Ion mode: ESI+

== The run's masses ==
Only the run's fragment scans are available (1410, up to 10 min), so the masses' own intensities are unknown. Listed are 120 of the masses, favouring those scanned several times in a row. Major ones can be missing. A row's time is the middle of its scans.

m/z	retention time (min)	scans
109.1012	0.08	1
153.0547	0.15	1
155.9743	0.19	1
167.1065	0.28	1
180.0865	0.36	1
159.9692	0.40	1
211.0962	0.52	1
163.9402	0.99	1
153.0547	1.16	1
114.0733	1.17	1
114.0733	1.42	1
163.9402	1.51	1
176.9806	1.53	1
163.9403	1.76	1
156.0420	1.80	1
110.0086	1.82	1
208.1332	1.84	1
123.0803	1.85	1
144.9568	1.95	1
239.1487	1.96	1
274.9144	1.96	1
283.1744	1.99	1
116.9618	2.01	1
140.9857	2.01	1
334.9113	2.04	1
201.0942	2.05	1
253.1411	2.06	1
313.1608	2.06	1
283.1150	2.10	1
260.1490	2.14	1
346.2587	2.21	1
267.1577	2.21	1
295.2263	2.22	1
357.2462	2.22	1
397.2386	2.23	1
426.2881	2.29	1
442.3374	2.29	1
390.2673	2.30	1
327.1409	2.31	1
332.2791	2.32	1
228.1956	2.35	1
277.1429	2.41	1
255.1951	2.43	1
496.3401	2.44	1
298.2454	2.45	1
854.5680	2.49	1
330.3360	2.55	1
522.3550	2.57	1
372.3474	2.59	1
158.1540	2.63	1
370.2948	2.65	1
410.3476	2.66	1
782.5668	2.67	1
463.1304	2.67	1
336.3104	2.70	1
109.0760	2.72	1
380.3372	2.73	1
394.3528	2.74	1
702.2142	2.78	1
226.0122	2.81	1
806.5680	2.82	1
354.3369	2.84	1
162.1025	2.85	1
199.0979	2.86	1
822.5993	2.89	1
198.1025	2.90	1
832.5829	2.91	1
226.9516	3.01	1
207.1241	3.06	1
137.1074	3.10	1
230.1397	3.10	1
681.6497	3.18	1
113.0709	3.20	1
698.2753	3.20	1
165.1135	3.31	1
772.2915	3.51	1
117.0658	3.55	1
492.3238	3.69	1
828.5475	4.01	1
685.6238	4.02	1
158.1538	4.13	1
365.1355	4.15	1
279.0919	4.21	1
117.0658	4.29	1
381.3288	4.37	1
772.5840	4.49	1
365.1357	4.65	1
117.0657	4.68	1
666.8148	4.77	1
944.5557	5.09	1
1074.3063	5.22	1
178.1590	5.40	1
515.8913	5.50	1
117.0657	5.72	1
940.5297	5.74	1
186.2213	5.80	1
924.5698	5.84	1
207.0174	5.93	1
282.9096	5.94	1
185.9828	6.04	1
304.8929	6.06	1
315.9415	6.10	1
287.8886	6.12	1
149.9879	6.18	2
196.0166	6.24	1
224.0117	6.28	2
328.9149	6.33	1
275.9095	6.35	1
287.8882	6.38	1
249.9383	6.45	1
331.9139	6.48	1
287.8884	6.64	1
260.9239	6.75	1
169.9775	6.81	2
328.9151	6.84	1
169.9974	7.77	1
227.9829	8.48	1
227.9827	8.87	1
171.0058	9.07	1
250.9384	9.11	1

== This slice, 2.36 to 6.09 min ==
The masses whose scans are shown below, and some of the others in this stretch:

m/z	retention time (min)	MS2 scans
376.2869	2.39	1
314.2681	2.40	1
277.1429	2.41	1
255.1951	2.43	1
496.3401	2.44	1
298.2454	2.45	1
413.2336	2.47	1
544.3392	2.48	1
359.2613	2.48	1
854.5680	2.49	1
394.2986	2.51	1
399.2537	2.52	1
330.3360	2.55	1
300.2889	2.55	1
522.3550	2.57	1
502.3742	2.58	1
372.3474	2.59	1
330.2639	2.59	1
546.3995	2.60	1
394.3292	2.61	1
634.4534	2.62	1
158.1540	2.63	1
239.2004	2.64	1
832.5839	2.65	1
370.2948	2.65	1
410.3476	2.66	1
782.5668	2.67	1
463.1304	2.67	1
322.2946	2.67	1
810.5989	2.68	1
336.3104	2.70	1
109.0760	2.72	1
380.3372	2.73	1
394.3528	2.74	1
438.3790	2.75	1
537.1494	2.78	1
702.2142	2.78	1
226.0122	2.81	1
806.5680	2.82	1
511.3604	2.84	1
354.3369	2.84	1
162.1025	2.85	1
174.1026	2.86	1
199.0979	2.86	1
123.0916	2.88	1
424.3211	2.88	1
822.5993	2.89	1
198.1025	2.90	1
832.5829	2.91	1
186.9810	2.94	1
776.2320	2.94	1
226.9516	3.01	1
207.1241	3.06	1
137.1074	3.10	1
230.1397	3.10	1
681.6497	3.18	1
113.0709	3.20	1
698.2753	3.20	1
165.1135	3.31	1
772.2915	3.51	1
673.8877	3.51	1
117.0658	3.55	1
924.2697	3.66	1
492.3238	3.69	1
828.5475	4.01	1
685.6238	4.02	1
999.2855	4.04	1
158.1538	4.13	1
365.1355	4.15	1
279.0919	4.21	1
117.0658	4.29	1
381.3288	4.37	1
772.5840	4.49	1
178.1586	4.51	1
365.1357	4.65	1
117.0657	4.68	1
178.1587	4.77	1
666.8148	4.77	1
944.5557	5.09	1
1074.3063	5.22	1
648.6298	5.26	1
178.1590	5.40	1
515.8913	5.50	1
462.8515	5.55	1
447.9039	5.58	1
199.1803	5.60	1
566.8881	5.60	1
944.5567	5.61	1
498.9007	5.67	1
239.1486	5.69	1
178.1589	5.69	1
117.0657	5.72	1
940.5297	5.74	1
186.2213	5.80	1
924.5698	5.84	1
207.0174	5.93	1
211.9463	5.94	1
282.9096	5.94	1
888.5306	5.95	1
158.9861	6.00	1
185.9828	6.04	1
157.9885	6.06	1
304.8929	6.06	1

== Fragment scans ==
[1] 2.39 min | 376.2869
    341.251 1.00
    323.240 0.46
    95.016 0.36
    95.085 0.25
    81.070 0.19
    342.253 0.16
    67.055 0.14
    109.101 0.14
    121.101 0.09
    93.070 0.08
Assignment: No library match. Tentative formulas, best first: C20H42NO3S+, score 0.32. Mass differences fit H2O + NH3 to 341.251. Small ions: 121.101 C9H13+, 109.101 C8H13+, 95.085 C7H11+, 93.070 C7H9+, 81.070 C6H9+, 67.055 C5H7+.

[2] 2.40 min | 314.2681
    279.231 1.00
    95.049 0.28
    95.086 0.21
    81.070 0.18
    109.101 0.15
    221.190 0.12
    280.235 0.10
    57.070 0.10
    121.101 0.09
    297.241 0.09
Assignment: Likely formula C18H32O3 ([M+NH4]+, ion C18H36NO3+).
Possible structures for C18H32O3 [M+NH4]+ (probability):
CCCCCCCCCCC(=O)CCC(=O)CCC(C)=O (in silico) 0.04
octadecane-3,6,9-trione, CCCCCCCCCC(=O)CCC(=O)CCC(=O)CC 0.03
15,15-dimethylhexadecane-2,5,13-trione, CC(=O)CCC(=O)CCCCCCCC(=O)CC(C)(C)C 0.03
none of these 0.90
Peak assignments:
297.241 C18H33O3+ (NH3 lost)
279.231 C18H31O2+ (H2O + NH3 lost)
221.190 C15H25O+
121.101 C9H13+
109.101 C8H13+
95.086 C7H11+
95.049 C6H7O+
81.070 C6H9+
57.070 C4H9+

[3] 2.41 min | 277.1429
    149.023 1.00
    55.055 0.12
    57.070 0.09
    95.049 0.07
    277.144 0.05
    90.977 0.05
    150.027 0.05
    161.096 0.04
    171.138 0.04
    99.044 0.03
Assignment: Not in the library, but it fragments like Dibutyl phthalate (CCCCOC(=O)c1ccccc1C(=O)OCCCC) offset by -2.0157 = -H2. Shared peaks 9, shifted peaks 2. That gives C16H20O4 ([M+H]+). Treat the relationship as a lead only.
Peak assignments:
277.144 C16H21O4+ precursor
149.023 C8H5O3+
55.055 C4H7+

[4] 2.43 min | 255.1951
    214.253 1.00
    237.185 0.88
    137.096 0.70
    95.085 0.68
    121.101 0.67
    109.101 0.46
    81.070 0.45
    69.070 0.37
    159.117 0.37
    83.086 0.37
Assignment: The ion is C15H27O3+.
Peak assignments:
237.185 C15H25O2+ (H2O lost)
159.117 C12H15+
137.096 C9H13O+
121.101 C9H13+
109.101 C8H13+
95.085 C7H11+
83.086 C6H11+
81.070 C6H9+
69.070 C5H9+

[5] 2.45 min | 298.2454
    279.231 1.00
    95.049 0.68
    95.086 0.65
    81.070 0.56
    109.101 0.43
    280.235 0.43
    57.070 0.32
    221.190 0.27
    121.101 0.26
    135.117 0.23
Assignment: A weak lead: FA 18:2;O, C18H32O3, [M+H]+. The selected precursor is its M+1 isotope peak.

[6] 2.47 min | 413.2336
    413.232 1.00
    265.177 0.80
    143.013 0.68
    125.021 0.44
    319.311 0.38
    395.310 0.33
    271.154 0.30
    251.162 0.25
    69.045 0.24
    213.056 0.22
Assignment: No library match. No formula scored well. Small ions: 69.045 C3H5N2+.

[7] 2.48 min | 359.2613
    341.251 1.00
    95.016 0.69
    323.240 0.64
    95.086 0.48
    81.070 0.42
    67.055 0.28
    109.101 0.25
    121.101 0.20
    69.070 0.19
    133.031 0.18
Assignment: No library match. Tentative formulas, best first: C20H39O3S+, score 0.71. If C20H39O3S+: fragments: 341.251 C20H37O2S+, 323.240 C20H35OS+, 133.031 C5H9O2S+, 121.101 C9H13+, 109.101 C8H13+, 95.086 C7H11+, 95.016 C2H7O2S+, 81.070 C6H9+, 69.070 C5H9+, 67.055 C5H7+. Mass differences fit H2O to 341.251, 2 H2O to 323.240.

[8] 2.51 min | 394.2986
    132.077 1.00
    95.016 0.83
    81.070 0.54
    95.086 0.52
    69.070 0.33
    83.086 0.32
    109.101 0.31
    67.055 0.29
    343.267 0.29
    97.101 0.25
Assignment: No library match. No formula scored well. Small ions: 109.101 C8H13+, 97.101 C7H13+, 95.086 C7H11+, 83.086 C6H11+, 81.070 C6H9+, 69.070 C5H9+, 67.055 C5H7+.

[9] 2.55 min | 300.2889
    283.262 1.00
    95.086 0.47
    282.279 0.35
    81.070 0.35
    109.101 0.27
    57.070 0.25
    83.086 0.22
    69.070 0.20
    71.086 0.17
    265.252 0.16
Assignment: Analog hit: NAE 18:1 | [M+H]+ | delta -26.0157 | -C2H2. (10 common, 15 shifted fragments) Formula C18H37NO2, [M+H]+. Probably C2H2 fewer; the site is not known. Treat the relationship as a lead only.
Peak assignments:
283.262 C18H35O2+ (NH3 lost)
282.279 C18H36NO+ (H2O lost)
265.252 C18H33O+ (H2O + NH3 lost)
109.101 C8H13+
95.086 C7H11+
83.086 C6H11+
81.070 C6H9+
71.086 C5H11+
69.070 C5H9+
57.070 C4H9+

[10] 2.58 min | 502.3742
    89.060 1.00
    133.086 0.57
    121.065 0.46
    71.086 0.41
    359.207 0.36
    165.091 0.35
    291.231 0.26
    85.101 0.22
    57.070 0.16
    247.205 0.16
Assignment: The ion is C27H52NO7+. Class: Benzene and substituted derivatives.
Peak assignments:
359.207 C18H31O7+
247.205 C17H27O+
165.091 C10H13O2+
121.065 C8H9O+
85.101 C6H13+
71.086 C5H11+
57.070 C4H9+

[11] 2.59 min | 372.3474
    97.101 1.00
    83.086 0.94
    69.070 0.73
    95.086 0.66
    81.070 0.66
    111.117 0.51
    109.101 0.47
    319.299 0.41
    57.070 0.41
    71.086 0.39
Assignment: The ion is C22H46NO3+.
Peak assignments:
319.299 C22H39O+ (2 H2O + NH3 lost)
111.117 C8H15+
109.101 C8H13+
97.101 C7H13+
95.086 C7H11+
83.086 C6H11+
81.070 C6H9+
71.086 C5H11+
69.070 C5H9+
57.070 C4H9+

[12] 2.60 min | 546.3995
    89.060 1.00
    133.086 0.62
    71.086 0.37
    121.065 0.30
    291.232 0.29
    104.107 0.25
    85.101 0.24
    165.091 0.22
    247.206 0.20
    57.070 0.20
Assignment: The ion is C29H56NO8+. Class: Phenol ethers.
Peak assignments:
291.232 C19H31O2+
247.206 C17H27O+
165.091 C10H13O2+
121.065 C8H9O+
85.101 C6H13+
71.086 C5H11+
57.070 C4H9+

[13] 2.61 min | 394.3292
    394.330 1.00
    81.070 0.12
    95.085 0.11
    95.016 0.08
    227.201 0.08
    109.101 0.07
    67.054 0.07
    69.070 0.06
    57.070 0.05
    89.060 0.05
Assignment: The ion is C22H45NNaO3+. This ion alone may not settle the call.
Peak assignments:
394.330 C22H45NNaO3+ precursor
227.201 C14H27O2+
109.101 C8H13+
95.085 C7H11+
81.070 C6H9+
69.070 C5H9+
67.054 C5H7+
57.070 C4H9+

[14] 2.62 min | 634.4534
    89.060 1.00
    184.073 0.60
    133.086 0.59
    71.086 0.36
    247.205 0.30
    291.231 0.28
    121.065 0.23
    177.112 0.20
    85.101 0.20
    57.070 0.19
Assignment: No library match. No formula scored well. Small ions: 133.086 C6H13O3+, 121.065 C8H9O+, 89.060 C4H9O2+, 85.101 C6H13+, 71.086 C5H11+, 57.070 C4H9+.

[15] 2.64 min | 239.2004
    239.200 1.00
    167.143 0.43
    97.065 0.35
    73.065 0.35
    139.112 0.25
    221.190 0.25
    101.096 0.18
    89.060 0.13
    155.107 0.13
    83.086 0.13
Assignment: The ion is C15H27O2+.
Peak assignments:
239.200 C15H27O2+ precursor
221.190 C15H25O+ (H2O lost)
167.143 C11H19O+ (C4H8O lost)
155.107 C9H15O2+ (C6H12 lost)
139.112 C9H15O+
101.096 C6H13O+
97.065 C6H9O+
83.086 C6H11+
73.065 C4H9O+

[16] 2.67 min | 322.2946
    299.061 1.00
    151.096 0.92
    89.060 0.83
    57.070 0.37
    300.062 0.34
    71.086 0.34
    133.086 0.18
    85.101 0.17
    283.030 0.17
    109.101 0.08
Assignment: Likely formula C17H36O4 ([M+NH4]+, ion C17H40NO4+).
Possible structures for C17H36O4 [M+NH4]+ (probability):
2-[2-(2-undecoxyethoxy)ethoxy]ethanol, CCCCCCCCCCCOCCOCCOCCO 0.49
2-[2-[2-(8-methyldecoxy)ethoxy]ethoxy]ethanol, CCC(C)CCCCCCCOCCOCCOCCO 0.06
2-[2-[2-(9-methyldecoxy)ethoxy]ethoxy]ethanol, CC(C)CCCCCCCCOCCOCCOCCO 0.05
none of these 0.40
Peak assignments:
151.096 C6H15O4+
109.101 C8H13+
85.101 C6H13+
71.086 C5H11+
57.070 C4H9+

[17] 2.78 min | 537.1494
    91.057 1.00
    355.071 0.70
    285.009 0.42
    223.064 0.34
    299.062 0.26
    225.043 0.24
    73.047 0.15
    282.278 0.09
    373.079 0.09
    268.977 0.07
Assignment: Likely siloxane background ion.

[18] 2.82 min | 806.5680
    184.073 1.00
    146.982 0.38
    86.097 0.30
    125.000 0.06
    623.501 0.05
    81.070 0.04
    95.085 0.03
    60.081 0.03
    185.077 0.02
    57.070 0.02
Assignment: Tentative composition C44H82NNaO8P+. Class: Glycerophospholipids.
Peak assignments:
146.982 C2H5NaO4P+
86.097 C5H12N+

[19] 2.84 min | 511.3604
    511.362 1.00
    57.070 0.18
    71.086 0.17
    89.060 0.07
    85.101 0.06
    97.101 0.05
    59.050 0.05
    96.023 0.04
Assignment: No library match. Tentative formulas, best first: C27H52NaO7+, score 0.36; C29H51O7+, score 0.15; C33H51O2S+, score 0.11. Small ions: 97.101 C7H13+, 89.060 C4H9O2+, 85.101 C6H13+, 71.086 C5H11+, 59.050 C3H7O+, 57.070 C4H9+.

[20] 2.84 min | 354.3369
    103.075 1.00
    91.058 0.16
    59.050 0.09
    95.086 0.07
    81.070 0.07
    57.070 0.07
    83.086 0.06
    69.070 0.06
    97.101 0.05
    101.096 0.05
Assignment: The ion is C22H44NO2+.
Peak assignments:
103.075 C5H11O2+
101.096 C6H13O+
97.101 C7H13+
95.086 C7H11+
83.086 C6H11+
81.070 C6H9+
69.070 C5H9+
59.050 C3H7O+
57.070 C4H9+

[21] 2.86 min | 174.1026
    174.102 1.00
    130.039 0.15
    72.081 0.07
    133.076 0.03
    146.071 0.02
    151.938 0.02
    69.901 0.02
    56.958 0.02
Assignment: The ion is C10H12N3+.
Peak assignments:
174.102 C10H12N3+ precursor
146.071 C8H8N3+ (C2H4 lost)
133.076 C8H9N2+ (C2H3N lost)
130.039 C7H4N3+ (C3H8 lost)

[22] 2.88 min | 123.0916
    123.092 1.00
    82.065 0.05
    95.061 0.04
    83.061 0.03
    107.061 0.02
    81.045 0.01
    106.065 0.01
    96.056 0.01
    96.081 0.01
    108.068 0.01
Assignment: The ion is C7H11N2+.
Peak assignments:
123.092 C7H11N2+ precursor
108.068 C6H8N2+•
107.061 C6H7N2+ (CH4 lost)
106.065 C7H8N+ (NH3 lost)
96.081 C6H10N+ (HCN lost)
95.061 C5H7N2+ (C2H4 lost)
83.061 C4H7N2+ (C3H4 lost)
82.065 C5H8N+ (C2H3N lost)
81.045 C4H5N2+ (C3H6 lost)

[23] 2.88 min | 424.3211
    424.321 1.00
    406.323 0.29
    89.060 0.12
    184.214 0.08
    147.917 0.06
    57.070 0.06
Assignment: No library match. No formula scored well. Small ions: 89.060 C4H9O2+, 57.070 C4H9+.

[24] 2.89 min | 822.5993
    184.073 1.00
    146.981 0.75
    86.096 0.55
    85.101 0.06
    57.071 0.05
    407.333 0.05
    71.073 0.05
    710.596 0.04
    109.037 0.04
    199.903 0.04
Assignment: Tentative composition C47H85NO8P+.
Peak assignments:
407.333 C29H43O+
184.073 C5H15NO4P+
86.096 C5H12N+
85.101 C6H13+
57.071 C4H9+

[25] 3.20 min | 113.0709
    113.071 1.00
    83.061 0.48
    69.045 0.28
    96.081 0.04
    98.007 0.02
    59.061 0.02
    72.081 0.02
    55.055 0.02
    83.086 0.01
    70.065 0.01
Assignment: The ion is C5H9N2O+.
Peak assignments:
113.071 C5H9N2O+ precursor
83.061 C4H7N2+ (CH2O lost)
69.045 C3H5N2+ (C2H4O lost)
59.061 C2H7N2+ (C3H2O lost)

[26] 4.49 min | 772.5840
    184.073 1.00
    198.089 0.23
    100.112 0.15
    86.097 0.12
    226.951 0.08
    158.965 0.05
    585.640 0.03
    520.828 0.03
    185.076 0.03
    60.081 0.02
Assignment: The ion is C43H83NO8P+. Class: Glycerophospholipids.
Peak assignments:
198.089 C6H17NO4P+
184.073 C5H15NO4P+
100.112 C6H14N+
86.097 C5H12N+

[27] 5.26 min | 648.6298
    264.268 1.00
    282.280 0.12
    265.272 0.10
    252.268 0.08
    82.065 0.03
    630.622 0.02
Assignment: Lipid: Cer 18:1;O2/24:1 (C42H81NO3, [M+H]+). Double-bond positions are not determined.
Peak assignments:
282.280 C18H36NO+
264.268 C18H34N+
252.268 C17H34N+

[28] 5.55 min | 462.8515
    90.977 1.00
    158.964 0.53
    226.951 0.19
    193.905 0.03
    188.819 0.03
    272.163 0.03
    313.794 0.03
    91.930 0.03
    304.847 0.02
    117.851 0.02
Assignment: Reads as salt cluster ion (C4H8O10Cl2Na6K+).

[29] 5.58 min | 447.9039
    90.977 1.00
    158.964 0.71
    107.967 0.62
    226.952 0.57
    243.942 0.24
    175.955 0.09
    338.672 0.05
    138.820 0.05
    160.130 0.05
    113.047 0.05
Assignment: Likely inorganic or metal-containing ion.

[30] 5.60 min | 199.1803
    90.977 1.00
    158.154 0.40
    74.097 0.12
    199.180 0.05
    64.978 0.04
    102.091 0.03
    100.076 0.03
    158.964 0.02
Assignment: Tentative composition C11H23N2O+. Some main peaks are unassigned, so the spectrum may be mixed.

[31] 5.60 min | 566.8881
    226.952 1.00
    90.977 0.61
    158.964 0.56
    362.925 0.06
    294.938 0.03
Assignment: Likely salt cluster ion.

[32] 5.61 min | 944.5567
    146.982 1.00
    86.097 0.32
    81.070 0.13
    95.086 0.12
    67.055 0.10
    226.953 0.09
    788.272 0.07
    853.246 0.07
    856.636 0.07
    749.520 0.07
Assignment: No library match. No formula scored well. Small ions: 95.086 C7H11+, 86.097 C5H12N+, 81.070 C6H9+, 67.055 C5H7+.

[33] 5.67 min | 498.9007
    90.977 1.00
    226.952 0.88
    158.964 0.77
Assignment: Likely salt cluster ion.

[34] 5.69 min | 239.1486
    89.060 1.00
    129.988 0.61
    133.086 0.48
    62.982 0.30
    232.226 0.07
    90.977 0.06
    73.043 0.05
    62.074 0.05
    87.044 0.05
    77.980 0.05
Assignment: Tentatively pentaethylene glycol, OCCOCCOCCOCCOCCO (C10H22O6, [M+H]+). Class: Organooxygen compounds.
Possible structures for C10H22O6 [M+H]+ (probability):
pentaethylene glycol, OCCOCCOCCOCCOCCO 0.59
none of these 0.41
Peak assignments:
133.086 C6H13O3+
89.060 C4H9O2+
87.044 C4H7O2+

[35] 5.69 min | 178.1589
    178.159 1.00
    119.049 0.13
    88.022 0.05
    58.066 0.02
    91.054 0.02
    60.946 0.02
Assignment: Tentative composition C12H20N+.

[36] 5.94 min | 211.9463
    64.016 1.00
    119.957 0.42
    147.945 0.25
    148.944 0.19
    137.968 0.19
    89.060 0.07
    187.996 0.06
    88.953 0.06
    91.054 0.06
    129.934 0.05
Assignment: Likely inorganic or metal-containing ion.

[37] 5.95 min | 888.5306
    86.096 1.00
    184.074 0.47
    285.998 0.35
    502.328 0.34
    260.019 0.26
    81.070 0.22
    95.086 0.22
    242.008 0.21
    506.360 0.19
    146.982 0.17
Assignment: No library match. No formula scored well. Small ions: 95.086 C7H11+, 86.096 C5H12N+, 81.070 C6H9+.

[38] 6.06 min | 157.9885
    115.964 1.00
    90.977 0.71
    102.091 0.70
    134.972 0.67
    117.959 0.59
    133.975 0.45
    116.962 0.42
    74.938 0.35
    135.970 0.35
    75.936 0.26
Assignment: Likely inorganic or metal-containing ion.

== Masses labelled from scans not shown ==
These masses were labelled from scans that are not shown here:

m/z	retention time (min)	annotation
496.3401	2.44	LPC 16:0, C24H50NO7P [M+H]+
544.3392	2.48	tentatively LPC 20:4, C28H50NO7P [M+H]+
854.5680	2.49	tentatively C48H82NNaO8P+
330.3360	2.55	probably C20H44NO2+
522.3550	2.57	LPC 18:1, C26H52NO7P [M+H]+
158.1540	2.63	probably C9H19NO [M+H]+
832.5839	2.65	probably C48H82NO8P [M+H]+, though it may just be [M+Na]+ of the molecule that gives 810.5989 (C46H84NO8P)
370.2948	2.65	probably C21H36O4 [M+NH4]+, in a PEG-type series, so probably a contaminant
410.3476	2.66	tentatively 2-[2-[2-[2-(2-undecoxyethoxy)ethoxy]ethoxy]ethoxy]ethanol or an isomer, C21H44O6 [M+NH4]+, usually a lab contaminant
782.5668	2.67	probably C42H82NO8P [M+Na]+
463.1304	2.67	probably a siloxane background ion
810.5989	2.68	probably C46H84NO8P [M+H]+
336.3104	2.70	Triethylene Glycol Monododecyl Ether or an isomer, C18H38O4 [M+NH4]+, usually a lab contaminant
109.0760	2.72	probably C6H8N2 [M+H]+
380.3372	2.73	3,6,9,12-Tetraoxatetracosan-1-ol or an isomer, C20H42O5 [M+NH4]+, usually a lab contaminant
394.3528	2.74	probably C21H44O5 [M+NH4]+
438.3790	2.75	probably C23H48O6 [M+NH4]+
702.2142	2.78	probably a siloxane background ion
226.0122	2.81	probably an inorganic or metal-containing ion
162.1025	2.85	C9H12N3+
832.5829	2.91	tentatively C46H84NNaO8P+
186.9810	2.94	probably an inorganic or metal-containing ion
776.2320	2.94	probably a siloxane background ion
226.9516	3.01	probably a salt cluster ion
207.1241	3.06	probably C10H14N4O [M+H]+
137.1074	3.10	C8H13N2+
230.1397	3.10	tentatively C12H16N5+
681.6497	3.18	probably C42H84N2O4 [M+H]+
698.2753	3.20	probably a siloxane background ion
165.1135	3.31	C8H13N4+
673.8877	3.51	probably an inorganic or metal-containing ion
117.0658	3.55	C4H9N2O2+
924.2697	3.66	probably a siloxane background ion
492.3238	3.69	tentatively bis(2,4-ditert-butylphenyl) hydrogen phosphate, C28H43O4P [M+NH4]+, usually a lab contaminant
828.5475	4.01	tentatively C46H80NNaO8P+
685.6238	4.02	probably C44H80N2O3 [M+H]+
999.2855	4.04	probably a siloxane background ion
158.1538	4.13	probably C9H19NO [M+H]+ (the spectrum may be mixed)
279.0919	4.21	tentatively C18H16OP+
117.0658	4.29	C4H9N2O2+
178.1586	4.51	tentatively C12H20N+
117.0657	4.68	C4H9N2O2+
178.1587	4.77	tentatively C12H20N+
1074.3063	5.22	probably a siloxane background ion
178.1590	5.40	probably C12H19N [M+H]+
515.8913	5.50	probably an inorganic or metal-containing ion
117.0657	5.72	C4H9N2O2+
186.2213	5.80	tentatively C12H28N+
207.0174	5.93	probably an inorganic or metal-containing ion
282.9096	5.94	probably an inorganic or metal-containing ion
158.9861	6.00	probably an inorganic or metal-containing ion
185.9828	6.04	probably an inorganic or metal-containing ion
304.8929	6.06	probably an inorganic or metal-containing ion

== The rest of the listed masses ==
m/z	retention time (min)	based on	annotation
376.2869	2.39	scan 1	unlabelled
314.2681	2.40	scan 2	probably C18H32O3 [M+NH4]+
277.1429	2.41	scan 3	probably C16H20O4 [M+H]+
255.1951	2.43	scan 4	C15H27O3+
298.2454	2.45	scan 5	perhaps an isotope peak of C18H33O3+
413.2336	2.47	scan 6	unlabelled
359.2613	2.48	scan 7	unlabelled
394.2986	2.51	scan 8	unlabelled
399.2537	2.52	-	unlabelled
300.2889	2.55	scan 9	probably C18H37NO2 [M+H]+
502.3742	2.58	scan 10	C27H52NO7+, in a PEG-type series, so probably a contaminant
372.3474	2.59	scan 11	C22H46NO3+
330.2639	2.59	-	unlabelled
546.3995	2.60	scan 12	C29H56NO8+, in a PEG-type series, so probably a contaminant
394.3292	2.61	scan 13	probably C22H45NNaO3+
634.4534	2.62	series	likely a PEG-type polymer or detergent, one of a series 44.026 Da apart in neutral mass
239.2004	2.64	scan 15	C15H27O2+
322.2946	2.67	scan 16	probably C17H36O4 [M+NH4]+
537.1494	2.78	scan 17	probably a siloxane background ion
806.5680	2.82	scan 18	tentatively C44H82NNaO8P+
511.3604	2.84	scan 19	unlabelled
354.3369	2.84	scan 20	C22H44NO2+
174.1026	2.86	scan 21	C10H12N3+
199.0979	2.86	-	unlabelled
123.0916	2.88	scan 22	C7H11N2+
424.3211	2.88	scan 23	unlabelled
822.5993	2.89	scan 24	tentatively C47H85NO8P+
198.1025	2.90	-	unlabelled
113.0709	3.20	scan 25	C5H9N2O+
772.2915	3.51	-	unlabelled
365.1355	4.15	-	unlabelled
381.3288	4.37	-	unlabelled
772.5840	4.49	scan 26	C43H83NO8P+
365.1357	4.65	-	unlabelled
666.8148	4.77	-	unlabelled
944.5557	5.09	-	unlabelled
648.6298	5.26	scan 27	Cer 18:1;O2/24:1, C42H81NO3 [M+H]+
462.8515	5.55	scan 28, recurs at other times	probably a salt cluster ion (perhaps background, or a peak's tail)
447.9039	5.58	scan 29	probably an inorganic or metal-containing ion
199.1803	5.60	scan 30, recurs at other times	tentatively C11H23N2O+ (the spectrum may be mixed) (perhaps background, or a peak's tail)
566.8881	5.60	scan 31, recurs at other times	probably a salt cluster ion (perhaps background, or a peak's tail)
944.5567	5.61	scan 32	unlabelled
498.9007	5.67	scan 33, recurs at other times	probably a salt cluster ion (perhaps background, or a peak's tail)
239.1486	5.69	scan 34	tentatively pentaethylene glycol, C10H22O6 [M+H]+, usually a lab contaminant
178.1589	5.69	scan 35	tentatively C12H20N+
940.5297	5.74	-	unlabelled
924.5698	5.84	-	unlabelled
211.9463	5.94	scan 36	probably an inorganic or metal-containing ion
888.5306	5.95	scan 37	unlabelled
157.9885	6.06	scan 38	probably an inorganic or metal-containing ion